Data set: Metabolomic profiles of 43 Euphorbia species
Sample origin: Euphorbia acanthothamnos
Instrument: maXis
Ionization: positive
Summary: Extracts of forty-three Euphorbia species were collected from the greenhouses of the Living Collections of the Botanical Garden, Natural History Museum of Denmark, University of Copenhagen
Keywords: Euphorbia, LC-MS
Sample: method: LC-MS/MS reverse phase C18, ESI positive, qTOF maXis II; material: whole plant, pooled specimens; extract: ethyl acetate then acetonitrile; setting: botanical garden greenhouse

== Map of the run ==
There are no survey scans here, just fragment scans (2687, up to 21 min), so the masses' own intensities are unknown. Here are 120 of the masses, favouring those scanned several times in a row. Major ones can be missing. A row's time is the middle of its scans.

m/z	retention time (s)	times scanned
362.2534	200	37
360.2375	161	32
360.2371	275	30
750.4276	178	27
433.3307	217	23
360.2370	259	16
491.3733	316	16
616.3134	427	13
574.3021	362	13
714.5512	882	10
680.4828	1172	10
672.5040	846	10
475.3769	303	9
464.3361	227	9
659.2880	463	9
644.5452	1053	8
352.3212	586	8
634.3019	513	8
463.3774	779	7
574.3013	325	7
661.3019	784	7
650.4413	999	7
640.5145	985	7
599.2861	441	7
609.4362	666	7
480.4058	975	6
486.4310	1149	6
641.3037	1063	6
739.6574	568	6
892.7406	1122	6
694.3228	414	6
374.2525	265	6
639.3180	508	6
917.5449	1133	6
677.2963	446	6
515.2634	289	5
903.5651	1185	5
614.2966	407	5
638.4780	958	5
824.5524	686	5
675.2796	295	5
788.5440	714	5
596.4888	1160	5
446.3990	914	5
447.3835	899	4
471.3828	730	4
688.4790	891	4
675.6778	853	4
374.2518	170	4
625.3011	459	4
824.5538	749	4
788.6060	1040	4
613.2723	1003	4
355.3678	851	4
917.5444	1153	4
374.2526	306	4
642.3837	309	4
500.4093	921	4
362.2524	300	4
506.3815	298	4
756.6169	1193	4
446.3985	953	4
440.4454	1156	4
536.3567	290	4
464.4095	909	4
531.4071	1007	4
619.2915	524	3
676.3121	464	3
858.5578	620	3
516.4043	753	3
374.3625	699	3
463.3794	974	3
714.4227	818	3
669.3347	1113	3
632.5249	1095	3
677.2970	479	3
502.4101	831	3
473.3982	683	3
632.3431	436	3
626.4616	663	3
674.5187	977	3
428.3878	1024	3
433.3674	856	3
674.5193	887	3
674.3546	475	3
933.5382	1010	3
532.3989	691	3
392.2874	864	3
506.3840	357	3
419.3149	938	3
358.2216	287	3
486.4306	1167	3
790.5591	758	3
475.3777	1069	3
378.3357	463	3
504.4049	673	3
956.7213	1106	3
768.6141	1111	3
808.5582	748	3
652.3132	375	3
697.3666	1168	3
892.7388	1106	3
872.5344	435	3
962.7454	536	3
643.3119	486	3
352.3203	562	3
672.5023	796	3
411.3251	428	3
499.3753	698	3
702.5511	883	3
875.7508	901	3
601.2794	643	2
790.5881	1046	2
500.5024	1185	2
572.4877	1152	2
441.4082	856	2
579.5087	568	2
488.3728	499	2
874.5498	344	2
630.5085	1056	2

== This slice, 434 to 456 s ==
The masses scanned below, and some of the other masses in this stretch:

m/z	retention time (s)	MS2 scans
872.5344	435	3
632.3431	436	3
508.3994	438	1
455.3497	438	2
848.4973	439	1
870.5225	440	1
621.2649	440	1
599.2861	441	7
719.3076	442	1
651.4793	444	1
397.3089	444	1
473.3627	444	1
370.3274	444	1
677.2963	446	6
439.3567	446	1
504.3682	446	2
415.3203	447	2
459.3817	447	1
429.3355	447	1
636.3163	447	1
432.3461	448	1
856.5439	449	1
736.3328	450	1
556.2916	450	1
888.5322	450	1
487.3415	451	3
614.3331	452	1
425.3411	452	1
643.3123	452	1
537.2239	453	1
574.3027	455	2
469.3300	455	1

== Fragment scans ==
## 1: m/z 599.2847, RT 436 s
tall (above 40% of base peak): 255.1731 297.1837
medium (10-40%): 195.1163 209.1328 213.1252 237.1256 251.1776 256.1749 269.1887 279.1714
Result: Ion C33H43O10+, likely [M+H]+ of C33H42O10; structure open. Confidence 0.95.
Peak assignments: 195.1163 = C15H15+; 213.1252 = C15H17O+; 237.1256 = C17H17O+; 251.1776 = C19H23+; 255.1731 = C18H23O+; 269.1887 = C19H25O+; 279.1714 = C20H23O+; 297.1837 = C20H25O2+

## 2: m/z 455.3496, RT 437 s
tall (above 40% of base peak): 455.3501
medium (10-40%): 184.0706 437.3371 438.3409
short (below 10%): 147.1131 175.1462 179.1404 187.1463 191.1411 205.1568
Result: Losses from the precursor: H2O to 437.3371.

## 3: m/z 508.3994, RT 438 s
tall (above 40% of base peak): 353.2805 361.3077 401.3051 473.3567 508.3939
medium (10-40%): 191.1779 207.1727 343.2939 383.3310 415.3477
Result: Ion formula probably C30H54NO5+.

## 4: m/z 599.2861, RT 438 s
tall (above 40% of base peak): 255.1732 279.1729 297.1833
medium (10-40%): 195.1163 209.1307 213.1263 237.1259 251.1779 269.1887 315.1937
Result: Ion C33H43O10+, likely [M+H]+ of C33H42O10; structure open. Confidence 0.95.
Peak assignments: 195.1163 = C15H15+; 209.1307 = C16H17+; 213.1263 = C15H17O+; 237.1259 = C17H17O+; 251.1779 = C19H23+; 255.1732 = C18H23O+; 269.1887 = C19H25O+; 279.1729 = C20H23O+; 297.1833 = C20H25O2+; 315.1937 = C20H27O3+

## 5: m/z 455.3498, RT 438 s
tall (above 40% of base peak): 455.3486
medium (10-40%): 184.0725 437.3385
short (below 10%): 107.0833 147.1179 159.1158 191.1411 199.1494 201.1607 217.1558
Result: Losses from the precursor: H2O to 437.3385. Small ions: 159.1158 C12H15+.

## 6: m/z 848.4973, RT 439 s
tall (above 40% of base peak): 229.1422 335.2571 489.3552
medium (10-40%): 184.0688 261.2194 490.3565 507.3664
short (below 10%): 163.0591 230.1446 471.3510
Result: Ion C42H74NO16+, likely [M+NH4]+ of C42H70O16; structure open. Confidence 0.92.
Peak assignments: 163.0591 = C6H11O5+; 229.1422 = C12H21O4+; 261.2194 = C18H29O+; 335.2571 = C21H35O3+; 489.3552 = C30H49O5+; 507.3664 = C30H51O6+

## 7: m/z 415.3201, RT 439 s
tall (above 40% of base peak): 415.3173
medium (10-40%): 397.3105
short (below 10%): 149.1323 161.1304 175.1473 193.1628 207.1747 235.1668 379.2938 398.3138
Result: No annotation.

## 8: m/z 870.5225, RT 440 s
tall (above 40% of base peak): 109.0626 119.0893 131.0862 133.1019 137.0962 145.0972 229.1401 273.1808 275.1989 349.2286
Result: No annotation.

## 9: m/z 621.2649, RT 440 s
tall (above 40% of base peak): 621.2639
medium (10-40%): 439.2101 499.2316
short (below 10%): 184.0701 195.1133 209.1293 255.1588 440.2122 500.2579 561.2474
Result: Ion formula probably C33H42NaO10+. Confidence 0.54.
Structure candidates for C33H42O10 [M+Na]+, most likely first: CC(=O)OC1C(C)C(OC(=O)c2ccccc2)C2C(OC(C)=O)C3(C)CC4C(=O)C(C)(C)CC4C3(C)C(OC(C)=O)C12O 9%; C=CC1OC2C3=C(C)C(O)CC(O)(C(OC(=O)c4ccccc4)C4C5(OC(C)=O)COC5CC(OC)C4(C)C2O1)C3(C)C 4%; CC(=O)OCC12C(OC(=O)c3ccccc3)CCC3C1C(C)(OC3(C)C)C(=O)C1CC(C)C(OC(C)=O)C1C2OC(C)=O (in silico) 3%; C=C1C(O)CC(OC(C)=O)C2(C)C1CC1(C(C)(C)O)CC(OC(C)=O)C(C)=C1C(OC(=O)c1ccccc1)C2OC(C)=O 3%; not listed 81%
Peak assignments: 439.2101 = C26H31O6+; 499.2316 = C28H35O8+; 621.2639 = precursor

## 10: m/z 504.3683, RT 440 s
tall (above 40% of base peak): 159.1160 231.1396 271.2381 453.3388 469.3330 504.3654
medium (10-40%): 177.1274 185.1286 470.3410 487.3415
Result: Ion formula probably C30H50NO5+.

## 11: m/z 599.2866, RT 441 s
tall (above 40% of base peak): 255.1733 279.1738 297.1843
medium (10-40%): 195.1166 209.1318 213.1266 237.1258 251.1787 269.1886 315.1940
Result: Ion C33H43O10+, likely [M+H]+ of C33H42O10; structure open. Confidence 0.95.
Peak assignments: 209.1318 = C16H17+; 213.1266 = C15H17O+; 237.1258 = C17H17O+; 251.1787 = C19H23+; 255.1733 = C18H23O+; 269.1886 = C19H25O+; 279.1738 = C20H23O+; 297.1843 = C20H25O2+; 315.1940 = C20H27O3+

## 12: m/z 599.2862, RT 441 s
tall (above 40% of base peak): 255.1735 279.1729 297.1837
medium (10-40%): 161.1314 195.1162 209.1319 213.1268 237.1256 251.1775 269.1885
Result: Ion C33H43O10+, likely [M+H]+ of C33H42O10; structure open. Confidence 0.95.
Peak assignments: 195.1162 = C15H15+; 209.1319 = C16H17+; 213.1268 = C15H17O+; 237.1256 = C17H17O+; 251.1775 = C19H23+; 255.1735 = C18H23O+; 269.1885 = C19H25O+; 279.1729 = C20H23O+; 297.1837 = C20H25O2+

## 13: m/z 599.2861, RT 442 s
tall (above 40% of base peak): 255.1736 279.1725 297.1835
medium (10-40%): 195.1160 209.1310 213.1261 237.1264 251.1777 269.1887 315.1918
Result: Ion C33H43O10+, likely [M+H]+ of C33H42O10; structure open. Confidence 0.95.
Peak assignments: 195.1160 = C15H15+; 209.1310 = C16H17+; 213.1261 = C15H17O+; 237.1264 = C17H17O+; 251.1777 = C19H23+; 255.1736 = C18H23O+; 269.1887 = C19H25O+; 279.1725 = C20H23O+; 297.1835 = C20H25O2+

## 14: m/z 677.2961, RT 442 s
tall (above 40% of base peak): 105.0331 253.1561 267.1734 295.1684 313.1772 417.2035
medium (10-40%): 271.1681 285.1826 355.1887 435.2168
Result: Ion C38H45O11+, likely [M+H]+ of C38H44O11; structure open. Confidence 0.82.
Peak assignments: 105.0331 = C7H5O+; 253.1561 = C18H21O+; 267.1734 = C19H23O+; 271.1681 = C18H23O2+; 285.1826 = C19H25O2+; 295.1684 = C20H23O2+; 313.1772 = C20H25O3+; 355.1887 = C22H27O4+; 417.2035 = C27H29O4+

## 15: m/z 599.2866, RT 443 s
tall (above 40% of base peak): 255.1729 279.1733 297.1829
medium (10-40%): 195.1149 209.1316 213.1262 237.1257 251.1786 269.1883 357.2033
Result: Ion C33H43O10+, likely [M+H]+ of C33H42O10; structure open. Confidence 0.95.
Peak assignments: 195.1149 = C15H15+; 209.1316 = C16H17+; 213.1262 = C15H17O+; 237.1257 = C17H17O+; 251.1786 = C19H23+; 255.1729 = C18H23O+; 269.1883 = C19H25O+; 279.1733 = C20H23O+; 297.1829 = C20H25O2+; 357.2033 = C22H29O4+

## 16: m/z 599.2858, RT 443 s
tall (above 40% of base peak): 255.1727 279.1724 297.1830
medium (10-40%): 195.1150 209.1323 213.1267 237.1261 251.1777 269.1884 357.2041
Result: Ion C33H43O10+, likely [M+H]+ of C33H42O10; structure open. Confidence 0.95.
Peak assignments: 195.1150 = C15H15+; 213.1267 = C15H17O+; 237.1261 = C17H17O+; 251.1777 = C19H23+; 255.1727 = C18H23O+; 269.1884 = C19H25O+; 279.1724 = C20H23O+; 297.1830 = C20H25O2+; 357.2041 = C22H29O4+

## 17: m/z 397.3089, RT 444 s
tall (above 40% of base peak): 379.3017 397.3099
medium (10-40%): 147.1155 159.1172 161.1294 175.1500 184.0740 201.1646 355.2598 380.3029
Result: Losses from the precursor: C3H6 to 355.2598. Small ions: 147.1155 C11H15+.

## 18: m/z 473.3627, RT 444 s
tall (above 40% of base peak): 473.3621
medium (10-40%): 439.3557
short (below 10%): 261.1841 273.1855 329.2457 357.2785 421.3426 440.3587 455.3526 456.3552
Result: Ion C30H49O4+, likely [M+H]+ of C30H48O4; structure open.

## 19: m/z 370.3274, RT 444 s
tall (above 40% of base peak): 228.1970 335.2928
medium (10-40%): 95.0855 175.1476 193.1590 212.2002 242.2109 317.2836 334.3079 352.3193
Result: Small ions: 95.0855 C7H11+.

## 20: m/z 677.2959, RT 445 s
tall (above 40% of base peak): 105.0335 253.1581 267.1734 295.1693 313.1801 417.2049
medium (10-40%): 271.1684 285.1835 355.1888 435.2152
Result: Ion C38H45O11+, likely [M+H]+ of C38H44O11; structure open. Confidence 0.82.
Peak assignments: 105.0335 = C7H5O+; 253.1581 = C18H21O+; 267.1734 = C19H23O+; 271.1684 = C18H23O2+; 285.1835 = C19H25O2+; 355.1888 = C22H27O4+; 417.2049 = C27H29O4+; 435.2152 = C27H31O5+

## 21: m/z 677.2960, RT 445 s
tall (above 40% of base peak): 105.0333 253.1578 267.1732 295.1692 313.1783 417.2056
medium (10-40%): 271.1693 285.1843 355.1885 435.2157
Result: Ion C38H45O11+, likely [M+H]+ of C38H44O11; structure open. Confidence 0.82.
Peak assignments: 105.0333 = C7H5O+; 253.1578 = C18H21O+; 267.1732 = C19H23O+; 285.1843 = C19H25O2+; 313.1783 = C20H25O3+; 355.1885 = C22H27O4+; 435.2157 = C27H31O5+

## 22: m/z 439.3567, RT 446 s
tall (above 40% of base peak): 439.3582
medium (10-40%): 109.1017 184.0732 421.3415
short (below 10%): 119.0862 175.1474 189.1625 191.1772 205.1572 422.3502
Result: No confident match or formula.

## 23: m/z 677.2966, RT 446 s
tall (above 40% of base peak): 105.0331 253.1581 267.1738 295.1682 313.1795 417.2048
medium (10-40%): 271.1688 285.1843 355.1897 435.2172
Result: Ion C38H45O11+, likely [M+H]+ of C38H44O11; structure open. Confidence 0.82.
Peak assignments: 105.0331 = C7H5O+; 253.1581 = C18H21O+; 267.1738 = C19H23O+; 285.1843 = C19H25O2+; 295.1682 = C20H23O2+; 355.1897 = C22H27O4+; 417.2048 = C27H29O4+

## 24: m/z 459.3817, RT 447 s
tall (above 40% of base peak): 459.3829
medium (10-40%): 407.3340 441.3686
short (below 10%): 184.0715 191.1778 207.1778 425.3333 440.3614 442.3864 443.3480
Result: Losses from the precursor: H2O to 441.3686.

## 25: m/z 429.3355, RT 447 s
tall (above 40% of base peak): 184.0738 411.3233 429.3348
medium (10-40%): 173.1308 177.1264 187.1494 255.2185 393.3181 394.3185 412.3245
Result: Losses from the precursor: H2O to 411.3233. Small ions: 173.1308 C13H17+.

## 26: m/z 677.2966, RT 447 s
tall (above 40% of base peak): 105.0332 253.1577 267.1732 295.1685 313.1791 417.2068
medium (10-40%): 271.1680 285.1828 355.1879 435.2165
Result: Ion C38H45O11+, likely [M+H]+ of C38H44O11; structure open. Confidence 0.82.
Peak assignments: 105.0332 = C7H5O+; 253.1577 = C18H21O+; 267.1732 = C19H23O+; 271.1680 = C18H23O2+; 285.1828 = C19H25O2+; 295.1685 = C20H23O2+; 313.1791 = C20H25O3+; 355.1879 = C22H27O4+

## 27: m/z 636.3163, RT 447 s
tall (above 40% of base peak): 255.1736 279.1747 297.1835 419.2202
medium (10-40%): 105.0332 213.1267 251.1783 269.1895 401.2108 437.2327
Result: Ion C36H46NO9+, likely [M+NH4]+ of C36H42O9; structure open. Confidence 0.97.
Peak assignments: 105.0332 = C7H5O+; 213.1267 = C15H17O+; 251.1783 = C19H23+; 255.1736 = C18H23O+; 297.1835 = C20H25O2+; 419.2202 = C27H31O4+; 437.2327 = C30H31NO2+•

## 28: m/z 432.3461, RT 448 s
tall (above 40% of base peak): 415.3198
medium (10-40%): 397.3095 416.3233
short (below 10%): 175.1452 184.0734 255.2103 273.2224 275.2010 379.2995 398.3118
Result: Ion formula probably C27H46NO3+. This ion alone may not settle the call. Confidence 0.79.
Peak assignments: 415.3198 = C27H43O3+

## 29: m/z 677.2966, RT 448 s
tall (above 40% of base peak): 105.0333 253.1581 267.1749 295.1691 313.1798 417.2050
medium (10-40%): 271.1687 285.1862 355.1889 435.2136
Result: Ion C38H45O11+, likely [M+H]+ of C38H44O11; structure open.

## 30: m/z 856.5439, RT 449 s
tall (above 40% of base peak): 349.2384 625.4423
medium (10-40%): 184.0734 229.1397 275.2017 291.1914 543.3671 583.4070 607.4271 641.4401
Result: Unassigned.

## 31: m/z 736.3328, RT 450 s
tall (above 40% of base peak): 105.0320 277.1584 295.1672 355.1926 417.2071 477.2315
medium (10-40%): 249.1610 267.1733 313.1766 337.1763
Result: Ion formula probably C40H50NO12+. Confidence 0.59.
Peak assignments: 105.0320 = C7H5O+; 267.1733 = C19H23O+; 295.1672 = C20H23O2+; 313.1766 = C20H25O3+; 337.1763 = C22H25O3+; 355.1926 = C15H31O9+; 417.2071 = C30H27NO+•; 477.2315 = C22H37O11+

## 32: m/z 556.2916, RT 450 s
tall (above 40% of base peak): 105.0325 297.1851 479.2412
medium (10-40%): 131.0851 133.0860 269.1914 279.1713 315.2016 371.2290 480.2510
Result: Small ions: 131.0851 C10H11+.

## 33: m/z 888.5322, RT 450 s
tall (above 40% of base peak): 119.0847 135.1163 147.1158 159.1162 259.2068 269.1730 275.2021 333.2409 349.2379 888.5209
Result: Small ions: 159.1162 C12H15+, 147.1158 C11H15+, 135.1163 C10H15+, 119.0847 C9H11+.

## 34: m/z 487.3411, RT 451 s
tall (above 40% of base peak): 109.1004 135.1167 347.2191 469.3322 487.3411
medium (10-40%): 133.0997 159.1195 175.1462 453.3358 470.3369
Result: Ion formula C30H47O5+; adduct and structure open.

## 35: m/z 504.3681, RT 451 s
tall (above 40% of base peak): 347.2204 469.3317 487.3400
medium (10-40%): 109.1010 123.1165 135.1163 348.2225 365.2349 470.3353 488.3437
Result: Ion C30H50NO5+, likely [M+NH4]+ of C30H46O5; structure open. Confidence 0.98.
Peak assignments: 109.1010 = C8H13+; 123.1165 = C9H15+; 135.1163 = C10H15+; 347.2204 = C21H31O4+; 487.3400 = C30H47O5+

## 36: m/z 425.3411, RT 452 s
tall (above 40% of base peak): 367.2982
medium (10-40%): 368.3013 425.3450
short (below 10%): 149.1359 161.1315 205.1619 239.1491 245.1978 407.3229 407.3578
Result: Ion formula C29H45O2+; adduct and structure open. Confidence 0.95.
Structure candidates for C29H44O2 [M+H]+, most likely first: CC=C1CC2(C)C3CCC4(C)C(C(C)CC(C)=O)CCC4(C)C3=CCC2C(C)(C)C1=O 38%; Vaticinone, CC(=O)C=CCC(C)C1CCC2(C)C3CCC4C(C)(C)C(=O)CCC45CC35CCC12C 11%; C=CCOC1CCC2CC(C3CCc4cc(OCCCCCC)ccc4C3)CCC2C1 4%; not listed 47%
Peak assignments: 367.2982 = C26H39O+

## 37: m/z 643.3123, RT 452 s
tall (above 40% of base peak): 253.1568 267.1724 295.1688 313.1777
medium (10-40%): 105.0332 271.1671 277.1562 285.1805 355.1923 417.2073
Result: Ion C35H47O11+, likely [M+H]+ of C35H46O11; structure open. Confidence 0.81.
Peak assignments: 105.0332 = C7H5O+; 253.1568 = C18H21O+; 267.1724 = C19H23O+; 271.1671 = C18H23O2+; 277.1562 = C20H21O+; 313.1777 = C20H25O3+; 417.2073 = C20H33O9+

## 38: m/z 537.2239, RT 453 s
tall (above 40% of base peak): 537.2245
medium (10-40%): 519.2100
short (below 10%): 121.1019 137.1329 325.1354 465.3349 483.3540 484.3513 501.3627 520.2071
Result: Losses from the precursor: H2O to 519.2100.

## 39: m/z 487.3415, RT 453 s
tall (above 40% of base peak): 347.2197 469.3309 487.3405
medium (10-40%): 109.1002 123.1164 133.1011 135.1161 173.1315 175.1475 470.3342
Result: Ion formula C30H47O5+; adduct and structure open. Confidence 1.00.
Peak assignments: 109.1002 = C8H13+; 123.1164 = C9H15+; 133.1011 = C10H13+; 135.1161 = C10H15+; 173.1315 = C13H17+; 175.1475 = C13H19+; 347.2197 = C21H31O4+; 487.3405 = precursor

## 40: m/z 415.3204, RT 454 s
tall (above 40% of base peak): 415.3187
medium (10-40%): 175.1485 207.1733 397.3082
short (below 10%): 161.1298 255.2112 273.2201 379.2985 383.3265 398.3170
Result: Ion C27H43O3+, likely [M+H]+ of C27H42O3; structure open. Confidence 0.82.
Peak assignments: 207.1733 = C14H23O+; 273.2201 = C19H29O+; 379.2985 = C27H39O+; 397.3082 = C27H41O2+; 398.3170 = C27H42O2+•; 415.3187 = precursor

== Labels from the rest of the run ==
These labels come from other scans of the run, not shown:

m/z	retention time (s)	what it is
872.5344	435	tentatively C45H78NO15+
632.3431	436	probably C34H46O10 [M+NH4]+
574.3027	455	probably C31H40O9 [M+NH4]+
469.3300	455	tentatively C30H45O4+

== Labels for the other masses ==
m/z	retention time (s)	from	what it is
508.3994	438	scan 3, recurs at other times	tentatively C30H54NO5+ (perhaps background, or a peak's tail)
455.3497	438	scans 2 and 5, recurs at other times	not assigned (perhaps background, or a peak's tail)
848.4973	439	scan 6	probably C42H70O16 [M+NH4]+
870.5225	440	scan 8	not assigned
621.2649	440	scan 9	tentatively C33H42NaO10+
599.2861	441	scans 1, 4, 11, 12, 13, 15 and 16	probably C33H42O10 [M+H]+
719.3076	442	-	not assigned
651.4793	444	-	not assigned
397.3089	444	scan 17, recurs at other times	not assigned (perhaps background, or a peak's tail)
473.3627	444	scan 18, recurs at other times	probably C30H48O4 [M+H]+ (perhaps background, or a peak's tail)
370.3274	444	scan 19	not assigned
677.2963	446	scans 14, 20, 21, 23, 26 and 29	probably C38H44O11 [M+H]+
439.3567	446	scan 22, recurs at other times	not assigned (perhaps background, or a peak's tail)
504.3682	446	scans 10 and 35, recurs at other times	probably C30H46O5 [M+NH4]+ (perhaps background, or a peak's tail)
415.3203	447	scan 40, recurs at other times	probably C27H42O3 [M+H]+ (perhaps background, or a peak's tail)
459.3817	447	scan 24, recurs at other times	not assigned (perhaps background, or a peak's tail)
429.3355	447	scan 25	not assigned
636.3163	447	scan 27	probably C36H42O9 [M+NH4]+
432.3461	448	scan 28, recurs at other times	tentatively C27H46NO3+ (perhaps background, or a peak's tail)
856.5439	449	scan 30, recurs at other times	not assigned (perhaps background, or a peak's tail)
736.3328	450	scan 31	tentatively C40H50NO12+
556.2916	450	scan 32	not assigned
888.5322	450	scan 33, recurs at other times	not assigned (perhaps background, or a peak's tail)
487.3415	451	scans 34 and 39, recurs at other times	probably C30H47O5+ (perhaps background, or a peak's tail)
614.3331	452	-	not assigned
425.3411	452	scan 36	C29H45O2+
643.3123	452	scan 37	probably C35H46O11 [M+H]+
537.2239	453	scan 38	not assigned